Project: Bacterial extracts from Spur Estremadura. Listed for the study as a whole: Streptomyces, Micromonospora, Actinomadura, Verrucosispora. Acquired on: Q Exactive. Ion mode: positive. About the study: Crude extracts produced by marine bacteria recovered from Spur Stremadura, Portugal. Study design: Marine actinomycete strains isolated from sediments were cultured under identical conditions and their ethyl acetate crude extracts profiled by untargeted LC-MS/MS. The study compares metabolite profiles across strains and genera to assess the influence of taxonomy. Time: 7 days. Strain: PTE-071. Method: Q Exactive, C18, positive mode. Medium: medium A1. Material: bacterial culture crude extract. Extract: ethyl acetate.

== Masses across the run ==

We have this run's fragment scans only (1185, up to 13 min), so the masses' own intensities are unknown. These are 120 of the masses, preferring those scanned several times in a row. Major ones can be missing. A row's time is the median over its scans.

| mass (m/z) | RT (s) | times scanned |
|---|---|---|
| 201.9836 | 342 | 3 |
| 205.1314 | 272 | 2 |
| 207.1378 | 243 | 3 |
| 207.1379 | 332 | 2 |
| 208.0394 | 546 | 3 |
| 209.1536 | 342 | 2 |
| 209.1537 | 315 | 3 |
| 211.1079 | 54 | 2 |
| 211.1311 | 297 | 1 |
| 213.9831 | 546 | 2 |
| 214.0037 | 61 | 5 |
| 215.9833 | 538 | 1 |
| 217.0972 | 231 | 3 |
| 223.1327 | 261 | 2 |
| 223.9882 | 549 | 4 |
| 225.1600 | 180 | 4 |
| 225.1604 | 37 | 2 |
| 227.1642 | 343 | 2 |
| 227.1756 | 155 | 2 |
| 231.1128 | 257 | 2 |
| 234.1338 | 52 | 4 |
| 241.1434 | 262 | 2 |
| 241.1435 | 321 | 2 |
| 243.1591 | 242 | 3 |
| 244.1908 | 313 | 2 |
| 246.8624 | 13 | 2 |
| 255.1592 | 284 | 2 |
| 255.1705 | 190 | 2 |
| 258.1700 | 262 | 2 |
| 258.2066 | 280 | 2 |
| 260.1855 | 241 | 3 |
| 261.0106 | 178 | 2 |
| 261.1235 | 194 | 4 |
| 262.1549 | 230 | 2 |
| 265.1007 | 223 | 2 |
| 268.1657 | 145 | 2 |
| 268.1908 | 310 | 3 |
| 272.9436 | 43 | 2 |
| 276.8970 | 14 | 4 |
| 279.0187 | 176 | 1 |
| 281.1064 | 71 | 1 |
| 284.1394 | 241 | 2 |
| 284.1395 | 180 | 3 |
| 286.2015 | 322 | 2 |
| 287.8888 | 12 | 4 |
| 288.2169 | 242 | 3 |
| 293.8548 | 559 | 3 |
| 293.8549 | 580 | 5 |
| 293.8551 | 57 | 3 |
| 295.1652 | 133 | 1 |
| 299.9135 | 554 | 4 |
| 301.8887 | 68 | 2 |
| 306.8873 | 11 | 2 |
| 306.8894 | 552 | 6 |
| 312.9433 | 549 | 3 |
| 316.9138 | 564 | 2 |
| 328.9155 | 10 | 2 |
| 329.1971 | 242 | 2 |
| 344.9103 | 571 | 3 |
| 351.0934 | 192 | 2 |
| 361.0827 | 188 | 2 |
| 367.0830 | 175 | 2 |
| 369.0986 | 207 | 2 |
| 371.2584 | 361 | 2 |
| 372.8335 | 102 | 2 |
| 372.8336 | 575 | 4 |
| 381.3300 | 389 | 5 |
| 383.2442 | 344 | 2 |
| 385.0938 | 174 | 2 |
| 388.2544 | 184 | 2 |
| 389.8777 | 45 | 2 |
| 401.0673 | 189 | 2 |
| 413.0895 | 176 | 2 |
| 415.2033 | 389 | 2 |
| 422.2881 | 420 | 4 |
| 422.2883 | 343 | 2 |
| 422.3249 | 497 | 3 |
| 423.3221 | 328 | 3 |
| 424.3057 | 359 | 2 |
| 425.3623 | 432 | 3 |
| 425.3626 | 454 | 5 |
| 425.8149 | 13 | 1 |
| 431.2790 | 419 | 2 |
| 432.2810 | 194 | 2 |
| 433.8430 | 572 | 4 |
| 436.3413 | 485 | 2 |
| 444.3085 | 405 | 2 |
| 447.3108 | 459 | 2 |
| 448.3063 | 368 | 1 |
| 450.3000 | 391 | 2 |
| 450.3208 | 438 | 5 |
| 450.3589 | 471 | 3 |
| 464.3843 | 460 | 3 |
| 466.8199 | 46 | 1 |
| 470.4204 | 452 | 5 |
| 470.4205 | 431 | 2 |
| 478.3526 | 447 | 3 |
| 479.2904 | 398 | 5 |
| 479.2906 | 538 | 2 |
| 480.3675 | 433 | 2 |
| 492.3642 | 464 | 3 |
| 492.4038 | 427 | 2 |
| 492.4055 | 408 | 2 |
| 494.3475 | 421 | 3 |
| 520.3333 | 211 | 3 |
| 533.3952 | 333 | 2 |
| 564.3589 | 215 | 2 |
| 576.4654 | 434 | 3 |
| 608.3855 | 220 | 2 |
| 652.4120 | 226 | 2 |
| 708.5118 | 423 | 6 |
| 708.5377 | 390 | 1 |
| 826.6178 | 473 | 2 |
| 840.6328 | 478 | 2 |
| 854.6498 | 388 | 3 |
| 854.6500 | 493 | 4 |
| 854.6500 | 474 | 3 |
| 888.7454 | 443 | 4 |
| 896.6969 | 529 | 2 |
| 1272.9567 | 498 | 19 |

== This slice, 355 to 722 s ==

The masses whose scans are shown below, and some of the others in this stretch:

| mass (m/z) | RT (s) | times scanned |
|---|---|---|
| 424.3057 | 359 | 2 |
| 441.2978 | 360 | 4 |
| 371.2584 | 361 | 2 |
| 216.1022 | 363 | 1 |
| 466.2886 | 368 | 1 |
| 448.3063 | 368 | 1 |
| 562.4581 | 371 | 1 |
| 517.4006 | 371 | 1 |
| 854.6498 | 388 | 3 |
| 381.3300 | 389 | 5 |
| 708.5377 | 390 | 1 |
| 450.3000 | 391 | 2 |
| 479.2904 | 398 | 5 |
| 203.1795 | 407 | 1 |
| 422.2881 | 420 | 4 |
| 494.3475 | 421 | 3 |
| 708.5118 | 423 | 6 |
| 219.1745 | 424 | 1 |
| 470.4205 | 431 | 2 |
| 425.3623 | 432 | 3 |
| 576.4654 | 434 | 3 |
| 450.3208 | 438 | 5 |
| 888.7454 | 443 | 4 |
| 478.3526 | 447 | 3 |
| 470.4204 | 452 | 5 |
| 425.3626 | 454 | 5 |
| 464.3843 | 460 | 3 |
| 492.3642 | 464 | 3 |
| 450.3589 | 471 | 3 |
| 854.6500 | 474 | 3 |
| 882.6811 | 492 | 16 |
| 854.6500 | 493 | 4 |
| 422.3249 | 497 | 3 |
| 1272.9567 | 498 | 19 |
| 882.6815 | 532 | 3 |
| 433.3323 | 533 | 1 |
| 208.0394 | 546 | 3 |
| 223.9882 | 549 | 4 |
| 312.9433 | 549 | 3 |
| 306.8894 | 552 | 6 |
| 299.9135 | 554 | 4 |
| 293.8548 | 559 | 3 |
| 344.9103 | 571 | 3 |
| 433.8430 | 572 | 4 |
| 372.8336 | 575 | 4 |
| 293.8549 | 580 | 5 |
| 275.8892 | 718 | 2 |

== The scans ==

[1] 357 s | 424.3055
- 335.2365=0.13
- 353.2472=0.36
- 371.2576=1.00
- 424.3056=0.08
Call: [M+NH4]+ of C24H38O5; probably 3-Dehydrocholic acid, CC(CCC(=O)O)C1CCC2C3C(O)CC4CC(=O)CCC4(C)C3CC(O)C12C or a near isomer. Estimated probability 0.87.
Chance of each structure for C24H38O5 [M+NH4]+:
3-Dehydrocholic acid, CC(CCC(=O)O)C1CCC2C3C(O)CC4CC(=O)CCC4(C)C3CC(O)C12C (0.29)
none of these (0.71)

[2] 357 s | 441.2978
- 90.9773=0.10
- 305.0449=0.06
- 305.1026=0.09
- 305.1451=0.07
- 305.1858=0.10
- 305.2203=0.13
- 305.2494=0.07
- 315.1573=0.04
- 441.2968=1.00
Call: Best ion formula, uncertain: C26H42NaO4+. A better scan would help confirm this.

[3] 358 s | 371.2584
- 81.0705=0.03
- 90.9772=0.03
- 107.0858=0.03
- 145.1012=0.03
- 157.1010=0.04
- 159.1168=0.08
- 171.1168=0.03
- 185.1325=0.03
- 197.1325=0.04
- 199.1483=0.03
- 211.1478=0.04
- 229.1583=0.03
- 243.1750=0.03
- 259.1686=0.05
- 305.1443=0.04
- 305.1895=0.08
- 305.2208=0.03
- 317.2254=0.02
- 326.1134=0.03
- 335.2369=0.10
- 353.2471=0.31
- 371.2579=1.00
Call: Comes out with scan 1, and together they fit one molecule, C24H38O5, as [M+NH4]+ there and [M+H-2H2O]+ here. The ion is then C24H35O3+.

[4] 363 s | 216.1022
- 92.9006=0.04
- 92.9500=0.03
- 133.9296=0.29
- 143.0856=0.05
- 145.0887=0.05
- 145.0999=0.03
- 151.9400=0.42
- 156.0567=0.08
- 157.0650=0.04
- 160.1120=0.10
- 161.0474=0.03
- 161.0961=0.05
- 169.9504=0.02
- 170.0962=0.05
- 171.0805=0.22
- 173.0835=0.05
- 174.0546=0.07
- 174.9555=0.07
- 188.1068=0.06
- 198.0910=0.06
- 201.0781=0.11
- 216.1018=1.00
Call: Neutral losses: H2O to 198.0910, CO to 188.1068, C3H6 to 174.0546, CH3NO to 171.0805. Fragment formulas: 198.0910 C13H12NO+, 174.0546 C10H8NO2+, 171.0805 C12H11O+, 160.1120 C11H14N+. Composition C13H14NO2+; not identified further. Estimated probability 0.99.

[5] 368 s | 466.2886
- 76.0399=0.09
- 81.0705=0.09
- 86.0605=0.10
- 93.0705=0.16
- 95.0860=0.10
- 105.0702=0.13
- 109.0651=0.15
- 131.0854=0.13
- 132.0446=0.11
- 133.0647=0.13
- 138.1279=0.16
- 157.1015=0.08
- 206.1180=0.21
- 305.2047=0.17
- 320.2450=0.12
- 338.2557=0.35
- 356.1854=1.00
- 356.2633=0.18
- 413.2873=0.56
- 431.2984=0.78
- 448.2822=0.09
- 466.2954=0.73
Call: By mass alone: 138.1279 C9H16N+, 131.0854 C10H11+, 109.0651 C7H9O+, 105.0702 C8H9+, 93.0705 C7H9+. Formula: undetermined. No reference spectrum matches.

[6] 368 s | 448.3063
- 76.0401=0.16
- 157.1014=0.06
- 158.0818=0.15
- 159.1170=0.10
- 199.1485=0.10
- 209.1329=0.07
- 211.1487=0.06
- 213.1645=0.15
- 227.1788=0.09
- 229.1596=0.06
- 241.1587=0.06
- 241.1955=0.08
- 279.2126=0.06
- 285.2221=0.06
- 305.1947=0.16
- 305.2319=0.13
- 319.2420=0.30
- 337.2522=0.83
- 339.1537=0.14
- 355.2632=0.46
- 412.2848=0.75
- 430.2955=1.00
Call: Composition C26H42NO5+; not identified further. Estimated probability 1.00.

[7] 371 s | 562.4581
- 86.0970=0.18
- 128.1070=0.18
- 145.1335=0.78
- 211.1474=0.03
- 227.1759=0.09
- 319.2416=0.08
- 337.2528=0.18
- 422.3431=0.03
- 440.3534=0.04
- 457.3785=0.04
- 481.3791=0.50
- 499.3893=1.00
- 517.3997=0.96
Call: Neutral losses: C2H7N to 517.3997. By mass alone: 86.0970 C5H12N+. Formula: undetermined. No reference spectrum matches.

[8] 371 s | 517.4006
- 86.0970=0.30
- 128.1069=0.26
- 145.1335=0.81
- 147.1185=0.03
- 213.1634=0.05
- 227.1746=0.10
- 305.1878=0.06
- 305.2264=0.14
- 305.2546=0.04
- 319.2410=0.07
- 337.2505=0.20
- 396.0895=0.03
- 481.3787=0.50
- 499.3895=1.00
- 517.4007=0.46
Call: Composition C31H53N2O4+; not identified further. Estimated probability 1.00.

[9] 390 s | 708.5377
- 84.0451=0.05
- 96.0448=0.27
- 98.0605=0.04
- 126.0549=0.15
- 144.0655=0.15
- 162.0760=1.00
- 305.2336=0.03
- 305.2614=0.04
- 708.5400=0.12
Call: Assigned ions: 162.0760 C6H12NO4+, 144.0655 C6H10NO3+, 126.0549 C6H8NO2+, 98.0605 C5H8NO+, 96.0448 C5H6NO+, 84.0451 C4H6NO+. Composition C41H74NO8+; not identified further. Estimated probability 1.00.

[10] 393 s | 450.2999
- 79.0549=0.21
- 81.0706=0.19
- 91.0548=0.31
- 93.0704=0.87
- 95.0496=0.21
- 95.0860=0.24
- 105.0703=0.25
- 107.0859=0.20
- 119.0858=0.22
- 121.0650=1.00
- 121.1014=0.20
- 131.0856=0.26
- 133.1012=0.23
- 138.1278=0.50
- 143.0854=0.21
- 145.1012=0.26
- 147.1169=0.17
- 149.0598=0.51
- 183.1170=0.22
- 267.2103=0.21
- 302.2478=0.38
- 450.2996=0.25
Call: Peaks explained: 121.0650 C8H9O+, 93.0704 C7H9+. Ion C29H40NO3+, likely [M+H]+ of C29H39NO3; structure open. Estimated probability 0.74.
Chance of each structure for C29H39NO3 [M+H]+:
heronamide C, CCCC=CC=CCC1CC=CC=C(C)C=CC=CC(O)C(O)C=C(C)C=CC=CC(=O)N1 (0.39)
CCCC=CC=CCC1C=CC=C(C)C=CC=CCC(O)C(O)C=C(C)C=CC=CC(=O)N1 (0.09)
none of these (0.52)

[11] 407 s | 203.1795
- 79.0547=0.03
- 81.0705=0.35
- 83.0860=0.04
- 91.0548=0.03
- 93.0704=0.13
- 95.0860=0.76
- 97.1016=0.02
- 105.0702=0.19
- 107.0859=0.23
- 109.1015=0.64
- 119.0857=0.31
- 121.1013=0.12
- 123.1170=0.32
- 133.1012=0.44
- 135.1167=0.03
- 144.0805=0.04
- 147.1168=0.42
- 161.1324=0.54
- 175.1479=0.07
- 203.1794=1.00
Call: Composition C15H23+; not identified further. Estimated probability 1.00.

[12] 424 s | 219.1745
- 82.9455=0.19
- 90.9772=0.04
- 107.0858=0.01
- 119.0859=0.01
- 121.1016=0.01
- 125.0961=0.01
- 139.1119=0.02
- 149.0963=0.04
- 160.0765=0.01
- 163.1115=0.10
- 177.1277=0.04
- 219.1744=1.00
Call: Neutral losses: C3H6 to 177.1277, C4H8 to 163.1115. Composition C15H23O+; not identified further.

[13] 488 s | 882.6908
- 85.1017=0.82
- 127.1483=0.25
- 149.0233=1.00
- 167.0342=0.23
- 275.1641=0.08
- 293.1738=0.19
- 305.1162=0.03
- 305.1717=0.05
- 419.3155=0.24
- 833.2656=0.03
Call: By mass alone: 127.1483 C9H19+, 85.1017 C6H13+. Formula: undetermined. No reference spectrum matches.

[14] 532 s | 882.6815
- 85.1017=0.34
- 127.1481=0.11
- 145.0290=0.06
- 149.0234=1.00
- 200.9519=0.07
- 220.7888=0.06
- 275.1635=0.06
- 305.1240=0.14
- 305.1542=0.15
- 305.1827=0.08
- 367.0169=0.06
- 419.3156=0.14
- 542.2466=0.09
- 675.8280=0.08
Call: Ion C54H92NO8+, likely [2M+NH4]+ of C27H44O4; structure open. Another ion of the same compound would help confirm this. Estimated probability 0.91.

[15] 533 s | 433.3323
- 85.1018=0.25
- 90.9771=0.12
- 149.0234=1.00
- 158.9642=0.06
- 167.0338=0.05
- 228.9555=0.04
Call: Ion C27H45O4+, likely [M+H]+ of C27H44O4; structure open. Estimated probability 0.96.

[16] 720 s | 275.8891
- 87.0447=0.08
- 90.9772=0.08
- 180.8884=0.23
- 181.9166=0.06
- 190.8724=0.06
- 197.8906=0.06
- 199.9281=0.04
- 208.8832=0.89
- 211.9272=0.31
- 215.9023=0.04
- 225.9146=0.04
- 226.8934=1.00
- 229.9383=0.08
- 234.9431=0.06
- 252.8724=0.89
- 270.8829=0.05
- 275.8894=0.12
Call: Reads as inorganic or metal-containing ion. Estimated probability 0.80.

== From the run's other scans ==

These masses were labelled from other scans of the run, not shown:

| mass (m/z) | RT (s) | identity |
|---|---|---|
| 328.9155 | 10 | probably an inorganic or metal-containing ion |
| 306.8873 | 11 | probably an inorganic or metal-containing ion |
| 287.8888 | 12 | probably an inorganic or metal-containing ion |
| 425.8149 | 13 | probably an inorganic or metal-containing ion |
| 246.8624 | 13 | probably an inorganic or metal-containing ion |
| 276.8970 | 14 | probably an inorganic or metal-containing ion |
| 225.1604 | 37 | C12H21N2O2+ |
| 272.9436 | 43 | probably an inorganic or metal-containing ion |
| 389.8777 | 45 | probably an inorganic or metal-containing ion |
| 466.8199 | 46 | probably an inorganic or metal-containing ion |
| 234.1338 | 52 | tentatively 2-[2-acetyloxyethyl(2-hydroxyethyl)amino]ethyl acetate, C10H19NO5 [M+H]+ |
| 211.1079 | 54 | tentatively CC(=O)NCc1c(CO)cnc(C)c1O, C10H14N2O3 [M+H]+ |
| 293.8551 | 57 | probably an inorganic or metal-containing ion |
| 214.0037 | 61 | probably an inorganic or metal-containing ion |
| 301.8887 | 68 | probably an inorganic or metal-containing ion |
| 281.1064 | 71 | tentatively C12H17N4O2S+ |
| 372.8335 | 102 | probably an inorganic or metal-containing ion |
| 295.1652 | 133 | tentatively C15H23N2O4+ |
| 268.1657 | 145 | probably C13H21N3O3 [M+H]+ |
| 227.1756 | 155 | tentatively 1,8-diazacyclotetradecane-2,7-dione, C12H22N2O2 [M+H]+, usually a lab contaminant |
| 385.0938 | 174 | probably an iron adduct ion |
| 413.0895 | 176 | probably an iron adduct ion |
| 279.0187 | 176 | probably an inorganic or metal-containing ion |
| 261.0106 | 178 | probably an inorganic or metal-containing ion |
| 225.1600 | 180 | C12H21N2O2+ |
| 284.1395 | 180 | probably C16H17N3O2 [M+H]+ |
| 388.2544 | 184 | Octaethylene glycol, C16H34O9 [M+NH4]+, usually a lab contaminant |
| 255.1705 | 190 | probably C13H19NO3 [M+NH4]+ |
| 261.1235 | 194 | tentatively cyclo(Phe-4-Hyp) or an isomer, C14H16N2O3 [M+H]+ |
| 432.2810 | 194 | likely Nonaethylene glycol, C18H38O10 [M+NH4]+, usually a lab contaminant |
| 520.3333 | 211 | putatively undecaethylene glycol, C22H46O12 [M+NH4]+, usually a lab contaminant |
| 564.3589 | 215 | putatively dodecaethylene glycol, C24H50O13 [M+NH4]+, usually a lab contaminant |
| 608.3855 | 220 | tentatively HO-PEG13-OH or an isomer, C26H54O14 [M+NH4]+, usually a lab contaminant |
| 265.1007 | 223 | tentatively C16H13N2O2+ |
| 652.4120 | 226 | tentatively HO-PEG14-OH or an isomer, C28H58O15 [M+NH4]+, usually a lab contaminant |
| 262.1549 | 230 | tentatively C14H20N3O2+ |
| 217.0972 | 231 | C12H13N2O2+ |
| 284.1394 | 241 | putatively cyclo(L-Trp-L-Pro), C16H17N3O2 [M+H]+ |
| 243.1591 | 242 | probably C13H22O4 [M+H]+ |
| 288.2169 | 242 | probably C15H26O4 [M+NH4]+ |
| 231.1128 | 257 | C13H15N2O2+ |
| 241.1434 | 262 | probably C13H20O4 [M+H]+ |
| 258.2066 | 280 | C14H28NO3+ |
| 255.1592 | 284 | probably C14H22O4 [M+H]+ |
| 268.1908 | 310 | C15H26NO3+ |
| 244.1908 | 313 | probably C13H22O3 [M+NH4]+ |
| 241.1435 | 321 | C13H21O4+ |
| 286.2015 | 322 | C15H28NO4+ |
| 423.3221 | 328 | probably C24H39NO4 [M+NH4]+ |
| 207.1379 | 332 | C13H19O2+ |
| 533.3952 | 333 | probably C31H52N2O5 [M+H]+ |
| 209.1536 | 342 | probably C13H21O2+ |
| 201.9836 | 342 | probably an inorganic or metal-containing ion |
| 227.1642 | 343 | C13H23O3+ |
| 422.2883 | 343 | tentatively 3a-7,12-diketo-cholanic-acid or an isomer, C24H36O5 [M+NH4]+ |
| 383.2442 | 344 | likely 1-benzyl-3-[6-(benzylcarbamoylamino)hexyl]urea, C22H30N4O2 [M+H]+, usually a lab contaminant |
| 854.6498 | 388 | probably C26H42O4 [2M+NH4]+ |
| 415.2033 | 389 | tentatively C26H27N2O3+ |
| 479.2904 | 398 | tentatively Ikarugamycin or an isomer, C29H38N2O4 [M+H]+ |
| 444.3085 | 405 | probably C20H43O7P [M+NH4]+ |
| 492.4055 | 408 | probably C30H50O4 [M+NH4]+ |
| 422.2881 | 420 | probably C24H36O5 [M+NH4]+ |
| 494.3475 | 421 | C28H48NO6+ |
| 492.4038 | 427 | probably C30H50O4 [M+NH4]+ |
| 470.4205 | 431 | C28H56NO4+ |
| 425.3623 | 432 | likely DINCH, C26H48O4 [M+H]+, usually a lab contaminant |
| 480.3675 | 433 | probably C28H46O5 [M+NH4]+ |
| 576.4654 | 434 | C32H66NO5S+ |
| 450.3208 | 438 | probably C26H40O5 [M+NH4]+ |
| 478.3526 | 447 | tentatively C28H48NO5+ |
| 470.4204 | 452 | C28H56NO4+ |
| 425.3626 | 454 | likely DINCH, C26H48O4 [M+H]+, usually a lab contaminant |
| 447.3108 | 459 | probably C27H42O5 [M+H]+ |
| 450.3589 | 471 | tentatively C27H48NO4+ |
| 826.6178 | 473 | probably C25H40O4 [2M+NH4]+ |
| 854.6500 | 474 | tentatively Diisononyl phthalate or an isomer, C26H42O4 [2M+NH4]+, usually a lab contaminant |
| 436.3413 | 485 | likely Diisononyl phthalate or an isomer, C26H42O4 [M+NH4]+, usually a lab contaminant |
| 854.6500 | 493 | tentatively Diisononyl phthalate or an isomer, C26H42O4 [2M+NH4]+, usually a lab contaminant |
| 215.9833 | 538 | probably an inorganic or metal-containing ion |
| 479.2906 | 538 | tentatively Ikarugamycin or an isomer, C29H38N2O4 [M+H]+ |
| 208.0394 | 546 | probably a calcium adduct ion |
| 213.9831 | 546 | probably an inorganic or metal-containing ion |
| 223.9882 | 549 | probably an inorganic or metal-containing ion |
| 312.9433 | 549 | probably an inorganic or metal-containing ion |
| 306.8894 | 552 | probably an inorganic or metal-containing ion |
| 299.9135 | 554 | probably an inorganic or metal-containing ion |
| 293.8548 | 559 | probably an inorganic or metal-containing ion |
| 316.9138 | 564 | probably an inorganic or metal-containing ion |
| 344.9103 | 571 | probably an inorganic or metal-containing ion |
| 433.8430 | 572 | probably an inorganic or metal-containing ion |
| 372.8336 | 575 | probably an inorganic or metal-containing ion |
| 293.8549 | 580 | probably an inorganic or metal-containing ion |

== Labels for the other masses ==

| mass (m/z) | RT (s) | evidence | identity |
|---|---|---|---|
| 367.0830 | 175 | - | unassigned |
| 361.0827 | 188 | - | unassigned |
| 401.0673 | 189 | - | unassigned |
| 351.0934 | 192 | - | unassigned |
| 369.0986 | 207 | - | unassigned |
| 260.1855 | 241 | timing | probably [M+NH4]+ of the molecule that gives 243.1591 (C13H22O4) |
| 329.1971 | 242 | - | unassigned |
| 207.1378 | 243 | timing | probably [M+H-2H2O]+ of the molecule that gives 243.1591 (C13H22O4) |
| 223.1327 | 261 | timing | probably [M+H-H2O]+ of the molecule that gives 241.1434 (C13H20O4) |
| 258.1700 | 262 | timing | probably [M+NH4]+ of the molecule that gives 241.1434 (C13H20O4) |
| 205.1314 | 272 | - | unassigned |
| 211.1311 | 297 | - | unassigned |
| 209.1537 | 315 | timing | probably [M+H-H2O]+ of the molecule that gives 244.1908 (C13H22O3) |
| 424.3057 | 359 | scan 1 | likely 3-Dehydrocholic acid or an isomer, C24H38O5 [M+NH4]+ |
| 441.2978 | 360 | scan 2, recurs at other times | tentatively C26H42NaO4+ (perhaps background, or a peak's tail) |
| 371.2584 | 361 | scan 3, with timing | probably [M+H-2H2O]+ of the molecule that gives 424.3057 (likely 3-Dehydrocholic acid or an isomer) |
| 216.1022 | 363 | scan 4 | C13H14NO2+ |
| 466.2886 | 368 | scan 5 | unassigned |
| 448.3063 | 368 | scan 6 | C26H42NO5+ |
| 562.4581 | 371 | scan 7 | unassigned |
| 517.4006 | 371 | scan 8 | C31H53N2O4+ |
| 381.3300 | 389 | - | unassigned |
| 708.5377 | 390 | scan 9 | C41H74NO8+ |
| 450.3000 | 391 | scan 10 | probably C29H39NO3 [M+H]+ |
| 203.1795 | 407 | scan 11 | C15H23+ |
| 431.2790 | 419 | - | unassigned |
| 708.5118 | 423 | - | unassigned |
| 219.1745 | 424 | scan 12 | probably C15H23O+ |
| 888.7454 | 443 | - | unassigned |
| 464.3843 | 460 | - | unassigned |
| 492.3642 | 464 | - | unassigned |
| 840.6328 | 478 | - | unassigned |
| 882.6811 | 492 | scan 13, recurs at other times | unassigned (perhaps background, or a peak's tail) |
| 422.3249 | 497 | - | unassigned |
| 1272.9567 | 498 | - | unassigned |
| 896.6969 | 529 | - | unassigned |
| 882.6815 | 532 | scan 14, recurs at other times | probably C27H44O4 [2M+NH4]+ (perhaps background, or a peak's tail) |
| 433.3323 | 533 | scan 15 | probably C27H44O4 [M+H]+ |
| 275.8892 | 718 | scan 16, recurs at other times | probably an inorganic or metal-containing ion (perhaps background, or a peak's tail) |

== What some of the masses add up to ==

- At 242 s, 3 masses probably come from one molecule, C13H22O4: 243.1591 [M+H]+, 260.1855 [M+NH4]+ and 207.1378 [M+H-2H2O]+.
- At 262 s, 3 masses probably come from one molecule, C13H20O4: 241.1434 [M+H]+, 258.1700 [M+NH4]+ and 223.1327 [M+H-H2O]+.
- At 313 s, 2 masses probably come from one molecule, C13H22O3: 244.1908 [M+NH4]+ and 209.1537 [M+H-H2O]+.
- At 359 s, 2 masses probably come from one molecule, likely 3-Dehydrocholic acid or an isomer (C24H38O5): 424.3057 [M+NH4]+ and 371.2584 [M+H-2H2O]+.